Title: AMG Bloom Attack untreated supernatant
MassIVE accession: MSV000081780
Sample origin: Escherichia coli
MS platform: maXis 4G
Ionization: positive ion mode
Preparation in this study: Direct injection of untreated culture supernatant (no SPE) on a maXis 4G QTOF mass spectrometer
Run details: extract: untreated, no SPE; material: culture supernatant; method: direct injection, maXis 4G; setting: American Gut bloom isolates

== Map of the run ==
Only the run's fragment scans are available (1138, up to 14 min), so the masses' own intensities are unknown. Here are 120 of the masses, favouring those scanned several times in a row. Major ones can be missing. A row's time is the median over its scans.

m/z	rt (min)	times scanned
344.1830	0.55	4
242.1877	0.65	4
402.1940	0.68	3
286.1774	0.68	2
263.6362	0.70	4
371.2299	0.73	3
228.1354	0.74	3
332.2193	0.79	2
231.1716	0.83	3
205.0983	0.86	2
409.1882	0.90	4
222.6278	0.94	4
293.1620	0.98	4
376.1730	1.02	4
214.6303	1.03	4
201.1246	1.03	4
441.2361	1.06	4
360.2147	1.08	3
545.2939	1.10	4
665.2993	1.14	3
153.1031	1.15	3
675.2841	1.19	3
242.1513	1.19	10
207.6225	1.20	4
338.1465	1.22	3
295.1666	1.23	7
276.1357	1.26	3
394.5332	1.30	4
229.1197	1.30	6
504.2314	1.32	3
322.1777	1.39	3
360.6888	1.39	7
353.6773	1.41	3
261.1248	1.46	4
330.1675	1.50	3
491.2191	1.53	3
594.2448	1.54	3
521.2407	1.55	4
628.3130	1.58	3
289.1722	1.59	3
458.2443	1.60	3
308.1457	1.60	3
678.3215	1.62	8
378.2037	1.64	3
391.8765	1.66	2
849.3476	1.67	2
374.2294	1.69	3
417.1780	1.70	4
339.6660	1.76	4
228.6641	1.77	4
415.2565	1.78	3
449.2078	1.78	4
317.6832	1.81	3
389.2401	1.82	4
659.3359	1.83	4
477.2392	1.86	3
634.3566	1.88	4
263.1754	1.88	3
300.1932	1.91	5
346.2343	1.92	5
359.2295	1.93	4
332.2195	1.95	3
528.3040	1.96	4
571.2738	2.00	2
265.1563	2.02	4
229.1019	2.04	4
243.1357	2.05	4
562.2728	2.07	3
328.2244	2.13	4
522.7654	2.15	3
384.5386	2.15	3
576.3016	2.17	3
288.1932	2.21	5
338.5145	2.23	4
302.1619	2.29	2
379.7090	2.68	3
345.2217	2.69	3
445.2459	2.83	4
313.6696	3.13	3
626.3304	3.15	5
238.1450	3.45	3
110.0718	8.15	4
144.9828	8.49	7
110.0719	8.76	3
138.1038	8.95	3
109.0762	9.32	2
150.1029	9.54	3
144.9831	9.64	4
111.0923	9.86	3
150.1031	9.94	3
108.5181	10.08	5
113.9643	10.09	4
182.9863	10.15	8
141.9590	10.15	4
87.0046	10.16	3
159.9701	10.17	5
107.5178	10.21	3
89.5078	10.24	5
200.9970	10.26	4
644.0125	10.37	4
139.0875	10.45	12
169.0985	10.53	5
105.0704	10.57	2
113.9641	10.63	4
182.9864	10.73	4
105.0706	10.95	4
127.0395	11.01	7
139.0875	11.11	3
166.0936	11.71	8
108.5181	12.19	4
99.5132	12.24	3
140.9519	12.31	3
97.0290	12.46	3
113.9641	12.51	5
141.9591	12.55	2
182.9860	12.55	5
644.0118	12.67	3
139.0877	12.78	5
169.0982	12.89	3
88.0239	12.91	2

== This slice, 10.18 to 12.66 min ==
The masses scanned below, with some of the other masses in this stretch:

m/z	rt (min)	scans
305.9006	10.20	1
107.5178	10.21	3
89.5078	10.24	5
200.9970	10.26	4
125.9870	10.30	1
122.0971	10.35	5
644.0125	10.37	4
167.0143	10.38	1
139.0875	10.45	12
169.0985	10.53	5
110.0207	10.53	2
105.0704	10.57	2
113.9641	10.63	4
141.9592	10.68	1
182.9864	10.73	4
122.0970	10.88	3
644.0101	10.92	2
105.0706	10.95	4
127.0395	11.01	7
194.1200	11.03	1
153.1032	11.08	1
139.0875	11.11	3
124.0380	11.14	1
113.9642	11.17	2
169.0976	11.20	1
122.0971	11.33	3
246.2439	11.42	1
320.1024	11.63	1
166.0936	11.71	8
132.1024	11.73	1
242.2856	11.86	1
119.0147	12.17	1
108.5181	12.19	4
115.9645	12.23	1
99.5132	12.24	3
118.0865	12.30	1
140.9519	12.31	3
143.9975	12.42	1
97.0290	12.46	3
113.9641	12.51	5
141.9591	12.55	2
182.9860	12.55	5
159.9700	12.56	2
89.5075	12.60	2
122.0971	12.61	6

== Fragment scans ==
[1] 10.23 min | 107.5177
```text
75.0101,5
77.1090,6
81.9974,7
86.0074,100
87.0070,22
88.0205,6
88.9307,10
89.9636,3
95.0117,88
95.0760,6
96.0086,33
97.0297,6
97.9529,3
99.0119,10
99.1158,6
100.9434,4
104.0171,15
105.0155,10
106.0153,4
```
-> No confident formula. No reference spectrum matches.

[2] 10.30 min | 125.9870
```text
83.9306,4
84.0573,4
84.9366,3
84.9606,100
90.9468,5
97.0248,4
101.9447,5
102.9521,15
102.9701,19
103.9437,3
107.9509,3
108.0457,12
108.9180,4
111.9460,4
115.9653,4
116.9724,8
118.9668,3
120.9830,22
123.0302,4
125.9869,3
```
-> Likely inorganic or metal-containing ion. Estimated probability 0.80.

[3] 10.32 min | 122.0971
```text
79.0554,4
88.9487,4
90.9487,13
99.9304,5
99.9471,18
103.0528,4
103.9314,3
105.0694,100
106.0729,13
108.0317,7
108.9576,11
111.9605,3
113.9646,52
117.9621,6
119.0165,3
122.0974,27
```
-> Ion formula C8H12N+; adduct and structure open.

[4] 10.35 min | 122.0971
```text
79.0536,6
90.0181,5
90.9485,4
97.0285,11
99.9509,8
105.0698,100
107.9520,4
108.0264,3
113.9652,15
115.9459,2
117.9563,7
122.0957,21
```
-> Ion formula C8H12N+; adduct and structure open. Estimated probability 0.98. Class: Benzene and substituted derivatives.
Annotated peaks: 122.0957 C8H12N+ (precursor); 105.0698 C8H9+; 79.0536 C6H7+

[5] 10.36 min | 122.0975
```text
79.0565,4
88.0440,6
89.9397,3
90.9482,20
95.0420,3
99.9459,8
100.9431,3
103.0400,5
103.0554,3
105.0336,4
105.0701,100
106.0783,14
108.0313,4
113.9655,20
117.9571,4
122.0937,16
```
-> Ion formula C8H12N+; adduct and structure open. Estimated probability 0.98. Class: Benzene and substituted derivatives.
Annotated peaks: 106.0783 C8H10+•; 105.0701 C8H9+

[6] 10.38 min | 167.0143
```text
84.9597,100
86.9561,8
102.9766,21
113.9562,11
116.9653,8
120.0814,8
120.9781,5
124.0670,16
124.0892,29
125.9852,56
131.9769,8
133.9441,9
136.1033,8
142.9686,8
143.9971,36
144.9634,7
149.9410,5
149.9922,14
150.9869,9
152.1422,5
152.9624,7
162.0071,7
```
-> Probably not a sample metabolite as such: calcium adduct ion, CaC5H7N2O2+. This scan alone may not settle the call. Estimated probability 0.78.

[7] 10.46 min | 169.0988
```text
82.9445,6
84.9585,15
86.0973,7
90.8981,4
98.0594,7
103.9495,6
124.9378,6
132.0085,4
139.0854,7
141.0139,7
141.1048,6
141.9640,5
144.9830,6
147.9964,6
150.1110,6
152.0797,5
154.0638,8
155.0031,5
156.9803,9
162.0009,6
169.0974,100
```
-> Ion formula probably C8H13N2O2+. This scan alone may not settle the call.

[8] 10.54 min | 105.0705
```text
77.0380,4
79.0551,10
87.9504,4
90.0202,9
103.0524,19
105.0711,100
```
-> Ion formula probably C8H9+. This scan alone may not settle the call.

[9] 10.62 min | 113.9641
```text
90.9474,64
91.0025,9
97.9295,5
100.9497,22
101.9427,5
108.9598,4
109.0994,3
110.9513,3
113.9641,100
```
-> Probably not a sample metabolite as such: iron adduct ion, FeC2H4NO+. This scan alone may not settle the call. Estimated probability 0.95.

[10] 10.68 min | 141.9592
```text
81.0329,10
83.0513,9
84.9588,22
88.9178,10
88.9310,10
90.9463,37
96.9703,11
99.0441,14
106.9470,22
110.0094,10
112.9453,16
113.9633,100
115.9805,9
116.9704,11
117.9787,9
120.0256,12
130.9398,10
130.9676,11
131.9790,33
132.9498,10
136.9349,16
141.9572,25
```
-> Likely inorganic or metal-containing ion. This scan alone may not settle the call. Estimated probability 0.75.

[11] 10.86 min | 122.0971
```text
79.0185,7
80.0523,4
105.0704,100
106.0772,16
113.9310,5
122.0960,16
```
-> Ion formula C8H12N+; adduct and structure open. Estimated probability 1.00.
Annotated peaks: 122.0960 C8H12N+ (precursor); 106.0772 C8H10+•; 105.0704 C8H9+

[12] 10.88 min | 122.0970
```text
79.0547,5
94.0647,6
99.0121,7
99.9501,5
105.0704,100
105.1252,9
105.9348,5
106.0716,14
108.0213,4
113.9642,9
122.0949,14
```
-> Ion formula C8H12N+; adduct and structure open. Estimated probability 0.96. Class: Benzene and substituted derivatives. This scan alone may not settle the call.
Annotated peaks: 105.0704 C8H9+; 94.0647 C6H8N+; 79.0547 C6H7+

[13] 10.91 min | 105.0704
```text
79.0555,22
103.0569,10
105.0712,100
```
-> Ion formula C8H9+; adduct and structure open. Estimated probability 1.00.
Ranked candidates for C8H10O [M+H-H2O]+: 1-Phenylethanol, CC(O)c1ccccc1 0.26; 1-ethenylcyclohexa-2,4-dien-1-ol, C=CC1(O)C=CC=CC1 0.04; something else 0.70
Annotated peaks: 105.0712 C8H9+ (precursor); 79.0555 C6H7+

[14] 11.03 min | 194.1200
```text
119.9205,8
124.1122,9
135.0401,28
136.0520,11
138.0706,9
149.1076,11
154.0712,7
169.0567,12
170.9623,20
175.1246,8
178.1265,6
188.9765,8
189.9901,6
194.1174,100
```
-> No confident formula. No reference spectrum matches.

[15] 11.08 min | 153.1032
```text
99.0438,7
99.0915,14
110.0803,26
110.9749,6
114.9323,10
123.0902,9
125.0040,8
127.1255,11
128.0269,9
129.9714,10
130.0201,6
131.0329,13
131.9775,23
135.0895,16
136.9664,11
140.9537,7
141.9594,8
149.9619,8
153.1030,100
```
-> Ion formula C8H13N2O+; adduct and structure open. This scan alone may not settle the call.

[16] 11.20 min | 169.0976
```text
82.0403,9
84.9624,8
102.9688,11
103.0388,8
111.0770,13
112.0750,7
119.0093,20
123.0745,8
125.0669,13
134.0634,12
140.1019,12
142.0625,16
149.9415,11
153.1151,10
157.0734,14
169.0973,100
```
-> Ion formula probably C8H13N2O2+. This scan alone may not settle the call.

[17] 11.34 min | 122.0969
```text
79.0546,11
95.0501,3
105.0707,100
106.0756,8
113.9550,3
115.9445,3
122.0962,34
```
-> Ion formula C8H12N+; adduct and structure open. Estimated probability 1.00.
Annotated peaks: 122.0962 C8H12N+ (precursor); 105.0707 C8H9+; 79.0546 C6H7+

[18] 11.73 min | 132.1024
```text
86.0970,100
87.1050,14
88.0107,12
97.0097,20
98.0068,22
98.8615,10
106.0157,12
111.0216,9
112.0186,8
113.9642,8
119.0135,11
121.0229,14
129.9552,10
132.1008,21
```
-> Ion C6H14NO2+, likely [M+H]+ of C6H13NO2; structure open. Estimated probability 0.92. Class: Carboxylic acids and derivatives.
Ranked candidates for C6H13NO2 [M+H]+: Leucine, CC(C)CC(N)C(=O)O 0.48; Isoleucine, CCC(C)C(N)C(=O)O 0.07; something else 0.45
Annotated peaks: 132.1008 C6H14NO2+ (precursor); 86.0970 C5H12N+

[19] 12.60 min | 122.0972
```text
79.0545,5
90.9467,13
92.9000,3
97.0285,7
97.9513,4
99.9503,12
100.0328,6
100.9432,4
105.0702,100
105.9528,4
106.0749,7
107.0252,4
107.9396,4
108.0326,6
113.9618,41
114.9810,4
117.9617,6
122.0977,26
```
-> Ion formula C8H12N+; adduct and structure open. Estimated probability 0.98.
Annotated peaks: 122.0977 C8H12N+ (precursor); 105.0702 C8H9+; 79.0545 C6H7+

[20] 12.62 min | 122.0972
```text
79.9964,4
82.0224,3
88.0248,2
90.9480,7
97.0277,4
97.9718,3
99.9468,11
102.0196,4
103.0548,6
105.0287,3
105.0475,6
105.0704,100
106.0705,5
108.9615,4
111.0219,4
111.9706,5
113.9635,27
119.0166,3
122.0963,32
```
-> Ion formula C8H12N+; adduct and structure open. Estimated probability 0.98.
Annotated peaks: 122.0963 C8H12N+ (precursor); 105.0704 C8H9+

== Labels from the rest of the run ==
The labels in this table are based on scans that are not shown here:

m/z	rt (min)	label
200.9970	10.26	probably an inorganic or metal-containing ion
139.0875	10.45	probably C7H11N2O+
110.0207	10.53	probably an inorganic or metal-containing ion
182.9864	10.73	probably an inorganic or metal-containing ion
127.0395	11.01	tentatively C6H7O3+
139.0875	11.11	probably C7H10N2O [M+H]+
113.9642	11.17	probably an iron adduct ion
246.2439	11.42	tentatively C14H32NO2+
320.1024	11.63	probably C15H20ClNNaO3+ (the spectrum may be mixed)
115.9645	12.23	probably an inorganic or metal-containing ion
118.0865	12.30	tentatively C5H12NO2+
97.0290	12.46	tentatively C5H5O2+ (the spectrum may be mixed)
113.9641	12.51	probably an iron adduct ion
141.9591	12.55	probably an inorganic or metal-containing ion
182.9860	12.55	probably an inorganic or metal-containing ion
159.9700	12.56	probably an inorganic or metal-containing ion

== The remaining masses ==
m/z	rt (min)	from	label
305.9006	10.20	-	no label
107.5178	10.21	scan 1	no label
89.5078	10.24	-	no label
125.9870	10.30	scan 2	probably an inorganic or metal-containing ion
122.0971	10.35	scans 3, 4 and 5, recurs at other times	probably C8H12N+ (perhaps background, or a peak's tail)
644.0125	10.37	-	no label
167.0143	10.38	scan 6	probably a calcium adduct ion
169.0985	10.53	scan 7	tentatively C8H13N2O2+
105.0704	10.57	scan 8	tentatively C8H9+
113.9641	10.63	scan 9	probably an iron adduct ion
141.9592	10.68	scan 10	probably an inorganic or metal-containing ion
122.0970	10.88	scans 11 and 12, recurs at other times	C8H12N+ (perhaps background, or a peak's tail)
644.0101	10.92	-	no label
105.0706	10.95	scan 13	C8H9+
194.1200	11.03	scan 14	no label
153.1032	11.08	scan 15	probably C8H13N2O+
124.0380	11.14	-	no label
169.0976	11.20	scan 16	tentatively C8H13N2O2+
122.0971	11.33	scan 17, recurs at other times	C8H12N+ (perhaps background, or a peak's tail)
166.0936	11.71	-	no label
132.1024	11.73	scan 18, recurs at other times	probably C6H13NO2 [M+H]+ (perhaps background, or a peak's tail)
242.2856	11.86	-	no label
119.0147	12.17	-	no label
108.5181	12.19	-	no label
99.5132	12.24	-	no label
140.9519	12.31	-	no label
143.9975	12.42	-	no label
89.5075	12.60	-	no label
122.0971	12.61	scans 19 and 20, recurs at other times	C8H12N+ (perhaps background, or a peak's tail)